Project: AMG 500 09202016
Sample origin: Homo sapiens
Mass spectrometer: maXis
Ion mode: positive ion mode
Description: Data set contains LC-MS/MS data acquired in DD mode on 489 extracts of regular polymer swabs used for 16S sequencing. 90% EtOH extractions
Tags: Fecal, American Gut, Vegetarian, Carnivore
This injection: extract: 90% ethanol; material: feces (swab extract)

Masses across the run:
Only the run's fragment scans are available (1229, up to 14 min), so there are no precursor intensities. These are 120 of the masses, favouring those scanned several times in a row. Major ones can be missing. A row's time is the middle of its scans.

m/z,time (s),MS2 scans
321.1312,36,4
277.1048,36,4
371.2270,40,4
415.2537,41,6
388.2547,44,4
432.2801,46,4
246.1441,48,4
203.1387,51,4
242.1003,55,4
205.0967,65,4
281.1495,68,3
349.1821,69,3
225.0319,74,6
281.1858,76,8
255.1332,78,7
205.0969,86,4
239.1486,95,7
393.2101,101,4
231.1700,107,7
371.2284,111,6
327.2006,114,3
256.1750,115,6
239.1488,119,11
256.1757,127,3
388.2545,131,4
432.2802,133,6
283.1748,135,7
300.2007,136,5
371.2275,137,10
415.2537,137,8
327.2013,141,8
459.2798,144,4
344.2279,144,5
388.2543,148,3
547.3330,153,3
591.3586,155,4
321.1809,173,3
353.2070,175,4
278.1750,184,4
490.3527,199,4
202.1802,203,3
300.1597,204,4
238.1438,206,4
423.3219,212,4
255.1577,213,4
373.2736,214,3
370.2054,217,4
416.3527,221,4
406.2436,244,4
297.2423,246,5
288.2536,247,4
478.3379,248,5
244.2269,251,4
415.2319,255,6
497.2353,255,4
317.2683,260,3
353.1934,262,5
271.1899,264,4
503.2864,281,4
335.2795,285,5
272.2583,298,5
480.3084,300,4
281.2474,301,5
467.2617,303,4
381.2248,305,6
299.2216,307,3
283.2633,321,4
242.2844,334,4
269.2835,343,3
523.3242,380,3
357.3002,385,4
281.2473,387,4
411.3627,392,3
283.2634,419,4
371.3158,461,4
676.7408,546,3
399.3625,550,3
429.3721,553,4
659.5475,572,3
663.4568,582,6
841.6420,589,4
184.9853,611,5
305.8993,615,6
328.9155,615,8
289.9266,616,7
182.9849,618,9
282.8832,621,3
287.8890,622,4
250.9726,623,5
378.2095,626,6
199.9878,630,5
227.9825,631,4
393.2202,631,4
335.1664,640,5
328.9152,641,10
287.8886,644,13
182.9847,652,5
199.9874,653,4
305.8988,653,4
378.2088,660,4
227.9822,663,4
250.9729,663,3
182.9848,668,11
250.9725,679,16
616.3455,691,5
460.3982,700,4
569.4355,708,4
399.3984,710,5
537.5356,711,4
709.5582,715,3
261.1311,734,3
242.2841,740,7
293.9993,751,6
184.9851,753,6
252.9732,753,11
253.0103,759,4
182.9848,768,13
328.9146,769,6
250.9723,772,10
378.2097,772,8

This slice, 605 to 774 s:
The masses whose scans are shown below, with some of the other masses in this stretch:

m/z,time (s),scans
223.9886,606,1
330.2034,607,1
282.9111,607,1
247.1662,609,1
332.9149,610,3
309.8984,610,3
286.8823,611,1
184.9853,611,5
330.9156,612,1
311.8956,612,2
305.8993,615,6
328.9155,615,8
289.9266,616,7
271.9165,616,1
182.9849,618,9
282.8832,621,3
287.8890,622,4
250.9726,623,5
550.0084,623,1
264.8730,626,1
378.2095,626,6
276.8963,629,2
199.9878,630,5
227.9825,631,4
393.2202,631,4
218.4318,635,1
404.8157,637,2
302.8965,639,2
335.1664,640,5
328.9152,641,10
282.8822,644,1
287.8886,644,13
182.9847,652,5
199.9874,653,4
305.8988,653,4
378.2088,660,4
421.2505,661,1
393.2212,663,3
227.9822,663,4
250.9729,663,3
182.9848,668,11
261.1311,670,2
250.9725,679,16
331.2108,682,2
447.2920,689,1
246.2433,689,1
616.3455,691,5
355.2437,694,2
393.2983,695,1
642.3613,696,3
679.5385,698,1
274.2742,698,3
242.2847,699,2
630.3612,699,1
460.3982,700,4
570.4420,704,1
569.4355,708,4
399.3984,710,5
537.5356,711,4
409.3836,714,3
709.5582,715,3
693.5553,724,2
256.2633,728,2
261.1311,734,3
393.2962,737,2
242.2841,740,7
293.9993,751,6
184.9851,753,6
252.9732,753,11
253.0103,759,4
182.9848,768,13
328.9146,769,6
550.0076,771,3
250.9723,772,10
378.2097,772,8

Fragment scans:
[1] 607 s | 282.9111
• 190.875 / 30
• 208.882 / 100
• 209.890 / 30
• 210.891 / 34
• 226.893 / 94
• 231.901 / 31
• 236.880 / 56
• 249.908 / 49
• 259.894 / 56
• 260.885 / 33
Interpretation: Reads as inorganic or metal-containing ion.

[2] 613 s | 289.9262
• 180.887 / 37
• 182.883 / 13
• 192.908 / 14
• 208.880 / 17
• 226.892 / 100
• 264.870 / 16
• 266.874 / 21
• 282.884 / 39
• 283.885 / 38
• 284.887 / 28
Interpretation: Reads as inorganic or metal-containing ion.

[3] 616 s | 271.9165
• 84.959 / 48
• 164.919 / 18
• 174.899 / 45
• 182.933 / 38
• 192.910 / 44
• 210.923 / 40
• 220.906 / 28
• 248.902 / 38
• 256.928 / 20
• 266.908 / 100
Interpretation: Reads as inorganic or metal-containing ion.

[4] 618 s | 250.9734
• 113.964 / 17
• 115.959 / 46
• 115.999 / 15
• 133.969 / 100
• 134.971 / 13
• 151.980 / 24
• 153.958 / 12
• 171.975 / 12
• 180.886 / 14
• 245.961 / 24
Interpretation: Reads as inorganic or metal-containing ion.

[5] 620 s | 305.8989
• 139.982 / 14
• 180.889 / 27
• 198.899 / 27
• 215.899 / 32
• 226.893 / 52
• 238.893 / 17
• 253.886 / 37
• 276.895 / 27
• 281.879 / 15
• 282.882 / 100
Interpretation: Reads as inorganic or metal-containing ion.

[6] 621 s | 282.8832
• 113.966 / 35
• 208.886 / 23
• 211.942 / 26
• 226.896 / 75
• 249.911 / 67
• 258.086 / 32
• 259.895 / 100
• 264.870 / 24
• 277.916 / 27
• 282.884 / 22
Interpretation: Reads as inorganic or metal-containing ion.

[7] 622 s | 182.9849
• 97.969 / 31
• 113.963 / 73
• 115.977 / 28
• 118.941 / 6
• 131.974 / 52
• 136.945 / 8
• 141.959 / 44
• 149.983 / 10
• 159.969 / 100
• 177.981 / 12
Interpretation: Reads as inorganic or metal-containing ion.

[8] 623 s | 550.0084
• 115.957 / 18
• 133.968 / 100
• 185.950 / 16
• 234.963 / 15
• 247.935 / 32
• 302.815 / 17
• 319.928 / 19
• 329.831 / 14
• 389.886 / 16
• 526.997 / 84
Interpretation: Reads as inorganic or metal-containing ion.

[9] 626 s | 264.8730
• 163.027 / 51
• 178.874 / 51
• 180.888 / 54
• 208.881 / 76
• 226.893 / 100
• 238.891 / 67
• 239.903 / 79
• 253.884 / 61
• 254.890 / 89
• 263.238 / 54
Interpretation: Reads as inorganic or metal-containing ion.

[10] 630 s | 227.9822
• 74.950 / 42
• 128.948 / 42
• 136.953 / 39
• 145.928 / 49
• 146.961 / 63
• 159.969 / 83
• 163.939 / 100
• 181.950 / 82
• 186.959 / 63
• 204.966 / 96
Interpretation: Reads as inorganic or metal-containing ion.

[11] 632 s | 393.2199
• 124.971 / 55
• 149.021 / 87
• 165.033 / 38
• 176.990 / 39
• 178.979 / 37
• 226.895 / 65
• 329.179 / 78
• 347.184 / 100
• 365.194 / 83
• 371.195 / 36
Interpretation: No formula scored well. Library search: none.

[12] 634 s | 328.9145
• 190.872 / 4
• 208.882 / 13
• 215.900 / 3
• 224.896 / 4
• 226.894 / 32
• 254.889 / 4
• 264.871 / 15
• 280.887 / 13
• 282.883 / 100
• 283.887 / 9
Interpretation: Reads as inorganic or metal-containing ion.

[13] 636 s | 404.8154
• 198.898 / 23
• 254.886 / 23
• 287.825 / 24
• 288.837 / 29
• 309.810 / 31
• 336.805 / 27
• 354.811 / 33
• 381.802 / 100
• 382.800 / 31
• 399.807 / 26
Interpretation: Reads as inorganic or metal-containing ion.

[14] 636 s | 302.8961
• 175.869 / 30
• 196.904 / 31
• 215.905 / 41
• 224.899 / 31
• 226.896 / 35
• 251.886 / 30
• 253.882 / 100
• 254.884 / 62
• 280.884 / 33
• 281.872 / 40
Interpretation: Reads as inorganic or metal-containing ion.

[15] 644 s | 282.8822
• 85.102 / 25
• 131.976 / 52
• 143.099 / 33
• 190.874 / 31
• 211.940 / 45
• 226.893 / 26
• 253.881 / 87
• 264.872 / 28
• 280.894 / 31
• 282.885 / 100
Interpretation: Reads as inorganic or metal-containing ion.

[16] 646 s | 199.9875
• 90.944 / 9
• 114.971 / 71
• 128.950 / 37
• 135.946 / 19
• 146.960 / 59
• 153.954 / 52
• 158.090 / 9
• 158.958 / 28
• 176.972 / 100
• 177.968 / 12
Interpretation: Reads as inorganic or metal-containing ion.

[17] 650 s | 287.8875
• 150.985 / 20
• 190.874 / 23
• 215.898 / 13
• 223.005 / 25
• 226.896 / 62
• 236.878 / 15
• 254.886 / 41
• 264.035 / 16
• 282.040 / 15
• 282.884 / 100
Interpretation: Reads as inorganic or metal-containing ion.

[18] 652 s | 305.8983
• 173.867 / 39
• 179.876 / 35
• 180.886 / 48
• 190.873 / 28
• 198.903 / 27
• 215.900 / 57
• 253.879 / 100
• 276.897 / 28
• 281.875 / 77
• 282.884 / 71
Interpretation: Reads as inorganic or metal-containing ion.

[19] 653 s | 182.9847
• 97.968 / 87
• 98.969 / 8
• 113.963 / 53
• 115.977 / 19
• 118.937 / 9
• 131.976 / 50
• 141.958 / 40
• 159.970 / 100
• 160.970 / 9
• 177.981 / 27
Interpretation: Reads as inorganic or metal-containing ion.

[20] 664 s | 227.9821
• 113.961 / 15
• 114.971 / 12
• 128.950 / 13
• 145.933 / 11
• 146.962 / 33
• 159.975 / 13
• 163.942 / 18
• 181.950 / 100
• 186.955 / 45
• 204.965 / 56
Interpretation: Reads as inorganic or metal-containing ion.

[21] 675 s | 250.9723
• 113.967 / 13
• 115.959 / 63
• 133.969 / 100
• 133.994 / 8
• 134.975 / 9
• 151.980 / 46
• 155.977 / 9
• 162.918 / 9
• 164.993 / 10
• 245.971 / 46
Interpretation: Reads as inorganic or metal-containing ion.

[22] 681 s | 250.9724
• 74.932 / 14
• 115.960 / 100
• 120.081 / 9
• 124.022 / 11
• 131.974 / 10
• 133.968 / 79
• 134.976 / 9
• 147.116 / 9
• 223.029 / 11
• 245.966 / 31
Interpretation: Reads as inorganic or metal-containing ion. A better scan would help confirm this.

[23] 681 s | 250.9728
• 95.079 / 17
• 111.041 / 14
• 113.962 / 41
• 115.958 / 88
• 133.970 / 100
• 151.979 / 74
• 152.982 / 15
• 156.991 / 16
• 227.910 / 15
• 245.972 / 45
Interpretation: Reads as inorganic or metal-containing ion.

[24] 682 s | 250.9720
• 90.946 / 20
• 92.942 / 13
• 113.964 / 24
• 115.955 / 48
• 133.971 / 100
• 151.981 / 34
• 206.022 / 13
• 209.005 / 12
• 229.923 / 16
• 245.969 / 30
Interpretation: Reads as inorganic or metal-containing ion.

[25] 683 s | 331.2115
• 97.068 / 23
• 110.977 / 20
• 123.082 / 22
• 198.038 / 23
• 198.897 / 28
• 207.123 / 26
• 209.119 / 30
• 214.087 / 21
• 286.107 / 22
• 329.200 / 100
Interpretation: No formula scored well. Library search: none.

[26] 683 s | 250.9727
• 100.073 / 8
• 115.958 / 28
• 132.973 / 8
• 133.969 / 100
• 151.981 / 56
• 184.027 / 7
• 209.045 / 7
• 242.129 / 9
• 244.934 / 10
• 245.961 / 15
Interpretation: Reads as inorganic or metal-containing ion.

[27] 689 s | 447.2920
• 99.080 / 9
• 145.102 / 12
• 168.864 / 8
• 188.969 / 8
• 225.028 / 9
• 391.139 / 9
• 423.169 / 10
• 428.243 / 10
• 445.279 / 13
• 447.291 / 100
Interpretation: By mass alone: 99.080 C6H11O+. No formula scored well. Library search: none.

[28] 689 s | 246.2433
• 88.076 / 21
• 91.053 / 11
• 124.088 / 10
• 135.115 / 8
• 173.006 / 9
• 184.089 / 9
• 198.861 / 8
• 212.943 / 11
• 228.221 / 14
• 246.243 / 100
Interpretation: Tentative composition C14H32NO2+. A better scan would help confirm this.

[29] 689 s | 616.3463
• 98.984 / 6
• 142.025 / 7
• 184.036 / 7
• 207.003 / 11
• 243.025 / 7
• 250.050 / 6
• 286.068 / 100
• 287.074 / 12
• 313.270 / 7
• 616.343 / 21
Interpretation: Likely formula C27H54NO12P ([M+H]+, ion C27H55NO12P+).
Assigned peaks: 98.984 = H4O4P+; 142.025 = C2H9NO4P+; 184.036 = C4H11NO5P+; 243.025 = C6H12O8P+; 286.068 = C8H17NO8P+; 616.343 = C27H55NO12P+ (precursor)

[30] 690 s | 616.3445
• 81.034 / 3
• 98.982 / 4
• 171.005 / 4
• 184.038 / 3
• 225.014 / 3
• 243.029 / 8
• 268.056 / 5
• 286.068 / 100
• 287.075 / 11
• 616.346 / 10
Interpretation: Tentative composition C27H55NO12P+. Class: Glycerophospholipids.
Assigned peaks: 268.056 = C8H15NO7P+; 286.068 = C8H17NO8P+; 287.075 = C12H15O8+; 616.346 = C27H55NO12P+ (precursor)

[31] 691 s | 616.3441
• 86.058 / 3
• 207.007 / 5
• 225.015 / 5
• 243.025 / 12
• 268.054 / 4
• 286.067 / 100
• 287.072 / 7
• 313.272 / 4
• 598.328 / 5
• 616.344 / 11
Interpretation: Likely formula C27H54NO12P ([M+H]+, ion C27H55NO12P+). Class: Glycerophospholipids.
Assigned peaks: 225.015 = C6H10O7P+; 243.025 = C6H12O8P+; 286.067 = C8H17NO8P+; 616.344 = C27H55NO12P+ (precursor)

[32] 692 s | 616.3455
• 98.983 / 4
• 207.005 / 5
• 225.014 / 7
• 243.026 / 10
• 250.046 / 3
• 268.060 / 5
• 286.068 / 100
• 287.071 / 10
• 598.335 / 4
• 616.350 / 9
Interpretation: Likely formula C27H54NO12P ([M+H]+, ion C27H55NO12P+). Class: Glycerophospholipids.
Assigned peaks: 98.983 = H4O4P+; 207.005 = C6H8O6P+; 225.014 = C6H10O7P+; 243.026 = C6H12O8P+; 268.060 = C15H10NO4+; 598.335 = C27H53NO11P+ loss of H2O; 616.350 = C27H55NO12P+ (precursor)

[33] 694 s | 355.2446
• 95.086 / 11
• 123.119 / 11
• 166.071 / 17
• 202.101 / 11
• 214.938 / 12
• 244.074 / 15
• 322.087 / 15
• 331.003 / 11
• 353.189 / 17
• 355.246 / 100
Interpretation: Tentative composition C18H36NaO5+. Another ion of the same compound would help confirm this. Much of the strong signal is not assigned to this ion.

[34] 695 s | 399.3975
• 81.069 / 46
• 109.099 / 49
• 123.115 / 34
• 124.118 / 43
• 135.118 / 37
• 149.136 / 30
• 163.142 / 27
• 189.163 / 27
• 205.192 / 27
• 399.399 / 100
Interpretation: Tentative composition C29H51+. A better scan would help confirm this. Much of the strong signal is not assigned to this ion.

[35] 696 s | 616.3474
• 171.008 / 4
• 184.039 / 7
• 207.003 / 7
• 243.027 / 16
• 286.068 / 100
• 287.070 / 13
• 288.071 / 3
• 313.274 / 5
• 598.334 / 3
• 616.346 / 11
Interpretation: Likely formula C27H54NO12P ([M+H]+, ion C27H55NO12P+). Class: Glycerophospholipids.
Assigned peaks: 184.039 = C11H6NO2+; 243.027 = C13H7O5+; 286.068 = C8H17NO8P+; 313.274 = C19H37O3+; 616.346 = C27H55NO12P+ (precursor)

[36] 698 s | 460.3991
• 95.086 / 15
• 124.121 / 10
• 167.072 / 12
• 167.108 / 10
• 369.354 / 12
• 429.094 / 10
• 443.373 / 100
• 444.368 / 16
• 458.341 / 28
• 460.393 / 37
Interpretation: Tentative composition C26H54NO5+. A better scan would help confirm this.
Assigned peaks: 95.086 = C7H11+; 443.373 = C26H51O5+ loss of NH3; 460.393 = C26H54NO5+ (precursor)

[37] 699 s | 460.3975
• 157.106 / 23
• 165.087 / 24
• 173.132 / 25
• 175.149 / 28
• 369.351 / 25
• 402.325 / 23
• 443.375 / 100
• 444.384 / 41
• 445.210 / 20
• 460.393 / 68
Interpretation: By mass alone: 173.132 C13H17+. No formula scored well. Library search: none.

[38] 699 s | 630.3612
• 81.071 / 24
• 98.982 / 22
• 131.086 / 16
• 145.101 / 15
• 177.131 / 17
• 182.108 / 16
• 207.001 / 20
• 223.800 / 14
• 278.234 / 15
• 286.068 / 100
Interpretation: By mass alone: 145.101 C11H13+, 131.086 C10H11+. No formula scored well. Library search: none.

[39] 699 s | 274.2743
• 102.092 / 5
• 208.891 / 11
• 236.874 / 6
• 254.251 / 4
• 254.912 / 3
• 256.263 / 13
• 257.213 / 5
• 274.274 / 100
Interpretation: Tentative composition C16H36NO2+.

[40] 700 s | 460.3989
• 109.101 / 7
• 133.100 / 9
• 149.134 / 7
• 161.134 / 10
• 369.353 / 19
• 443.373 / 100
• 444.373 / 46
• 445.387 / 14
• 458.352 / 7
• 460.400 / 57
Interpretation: Tentative composition C26H54NO5+.
Assigned peaks: 109.101 = C8H13+; 133.100 = C10H13+; 443.373 = C26H51O5+ loss of NH3; 460.400 = C26H54NO5+ (precursor)

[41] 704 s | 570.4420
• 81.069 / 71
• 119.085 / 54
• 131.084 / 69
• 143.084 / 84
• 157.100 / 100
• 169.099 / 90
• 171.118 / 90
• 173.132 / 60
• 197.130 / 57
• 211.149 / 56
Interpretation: By mass alone: 173.132 C13H17+, 119.085 C9H11+, 81.069 C6H9+. No formula scored well. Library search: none.

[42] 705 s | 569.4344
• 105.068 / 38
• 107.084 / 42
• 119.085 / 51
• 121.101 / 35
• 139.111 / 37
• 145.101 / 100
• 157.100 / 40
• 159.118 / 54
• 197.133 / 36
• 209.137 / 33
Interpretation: Composition C40H57O2+; not identified further.

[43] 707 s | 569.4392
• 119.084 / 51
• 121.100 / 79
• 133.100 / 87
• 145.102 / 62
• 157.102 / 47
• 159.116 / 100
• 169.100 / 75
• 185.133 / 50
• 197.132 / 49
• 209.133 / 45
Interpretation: By mass alone: 169.100 C13H13+, 159.116 C12H15+, 133.100 C10H13+, 121.100 C9H13+. No formula scored well. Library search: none.

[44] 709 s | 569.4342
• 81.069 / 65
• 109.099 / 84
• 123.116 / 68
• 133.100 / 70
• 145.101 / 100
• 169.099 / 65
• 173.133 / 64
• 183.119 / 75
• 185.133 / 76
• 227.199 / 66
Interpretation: Tentatively Zeaxanthin, CC(C=CC=C(C)C=CC1=C(C)CC(O)CC1(C)C)=CC=CC=C(C)C=CC=C(C)C=CC1=C(C)CC(O)CC1(C)C or a related isomer (C40H56O2, [M+H]+).

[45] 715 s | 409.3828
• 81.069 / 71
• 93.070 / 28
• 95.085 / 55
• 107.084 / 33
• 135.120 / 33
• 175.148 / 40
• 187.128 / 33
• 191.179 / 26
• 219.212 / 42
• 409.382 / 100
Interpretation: Composition C30H49+; not identified further.

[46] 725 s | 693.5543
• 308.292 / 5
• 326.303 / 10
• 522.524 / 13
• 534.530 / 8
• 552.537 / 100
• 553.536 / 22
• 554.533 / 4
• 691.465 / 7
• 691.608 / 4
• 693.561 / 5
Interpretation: Tentative composition C37H78N2O7P+. A better scan would help confirm this.
Assigned peaks: 308.292 = C20H38NO+; 326.303 = C20H40NO2+; 522.524 = C34H68NO2+

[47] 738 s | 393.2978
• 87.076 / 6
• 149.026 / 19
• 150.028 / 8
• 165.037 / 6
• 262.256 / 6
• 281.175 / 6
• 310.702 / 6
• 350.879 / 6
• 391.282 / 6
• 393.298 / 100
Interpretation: Tentative composition C22H42NaO4+. The call may need more than this one scan.

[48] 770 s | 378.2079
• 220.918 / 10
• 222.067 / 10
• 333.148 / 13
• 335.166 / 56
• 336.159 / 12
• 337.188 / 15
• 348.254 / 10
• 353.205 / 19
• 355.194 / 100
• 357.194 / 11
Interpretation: Mass differences fit C3H6 to 336.159, C2H7N to 333.148. No formula scored well. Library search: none.

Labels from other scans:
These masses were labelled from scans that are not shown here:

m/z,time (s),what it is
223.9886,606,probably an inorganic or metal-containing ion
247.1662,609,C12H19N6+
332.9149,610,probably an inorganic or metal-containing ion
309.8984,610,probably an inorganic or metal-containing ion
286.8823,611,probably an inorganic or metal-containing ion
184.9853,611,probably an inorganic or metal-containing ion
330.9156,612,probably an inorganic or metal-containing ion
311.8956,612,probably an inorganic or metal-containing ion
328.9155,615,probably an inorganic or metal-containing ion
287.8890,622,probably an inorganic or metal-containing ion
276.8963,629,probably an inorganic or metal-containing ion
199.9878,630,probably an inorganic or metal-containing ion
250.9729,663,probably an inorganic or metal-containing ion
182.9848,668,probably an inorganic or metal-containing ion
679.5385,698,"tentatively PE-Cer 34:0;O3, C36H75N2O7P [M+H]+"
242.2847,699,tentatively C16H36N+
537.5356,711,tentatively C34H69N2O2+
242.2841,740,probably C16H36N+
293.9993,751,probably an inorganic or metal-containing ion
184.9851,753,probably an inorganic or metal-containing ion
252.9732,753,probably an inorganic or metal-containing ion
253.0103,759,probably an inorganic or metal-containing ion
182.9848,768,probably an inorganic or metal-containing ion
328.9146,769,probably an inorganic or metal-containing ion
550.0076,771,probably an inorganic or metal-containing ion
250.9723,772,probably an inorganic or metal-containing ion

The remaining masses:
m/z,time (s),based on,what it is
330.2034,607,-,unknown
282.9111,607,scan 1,probably an inorganic or metal-containing ion
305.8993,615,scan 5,probably an inorganic or metal-containing ion
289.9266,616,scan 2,probably an inorganic or metal-containing ion
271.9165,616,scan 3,probably an inorganic or metal-containing ion
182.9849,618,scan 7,probably an inorganic or metal-containing ion
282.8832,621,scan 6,probably an inorganic or metal-containing ion
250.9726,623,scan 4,probably an inorganic or metal-containing ion
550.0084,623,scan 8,probably an inorganic or metal-containing ion
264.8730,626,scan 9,probably an inorganic or metal-containing ion
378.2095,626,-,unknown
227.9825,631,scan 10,probably an inorganic or metal-containing ion
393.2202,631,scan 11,unknown
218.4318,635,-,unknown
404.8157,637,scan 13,probably an inorganic or metal-containing ion
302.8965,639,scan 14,probably an inorganic or metal-containing ion
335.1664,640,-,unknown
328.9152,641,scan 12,probably an inorganic or metal-containing ion
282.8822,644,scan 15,probably an inorganic or metal-containing ion
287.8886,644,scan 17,probably an inorganic or metal-containing ion
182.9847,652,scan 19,probably an inorganic or metal-containing ion
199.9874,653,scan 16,probably an inorganic or metal-containing ion
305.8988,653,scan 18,probably an inorganic or metal-containing ion
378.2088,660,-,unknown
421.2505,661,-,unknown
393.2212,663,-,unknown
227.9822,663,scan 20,probably an inorganic or metal-containing ion
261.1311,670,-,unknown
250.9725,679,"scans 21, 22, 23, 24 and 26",probably an inorganic or metal-containing ion
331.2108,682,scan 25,unknown
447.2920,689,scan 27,unknown
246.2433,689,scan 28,tentatively C14H32NO2+
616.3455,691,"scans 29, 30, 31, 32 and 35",probably C27H54NO12P [M+H]+
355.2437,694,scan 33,tentatively C18H36NaO5+ (the spectrum may be mixed)
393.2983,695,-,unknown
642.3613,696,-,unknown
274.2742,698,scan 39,tentatively C16H36NO2+
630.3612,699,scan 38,unknown
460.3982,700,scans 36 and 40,tentatively C26H54NO5+
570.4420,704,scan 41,unknown
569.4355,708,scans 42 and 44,"tentatively Zeaxanthin or an isomer, C40H56O2 [M+H]+"
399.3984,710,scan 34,tentatively C29H51+ (the spectrum may be mixed)
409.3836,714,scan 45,probably C30H49+
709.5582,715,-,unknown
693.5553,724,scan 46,tentatively C37H78N2O7P+
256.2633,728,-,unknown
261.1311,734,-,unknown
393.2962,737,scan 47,tentatively C22H42NaO4+
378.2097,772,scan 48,unknown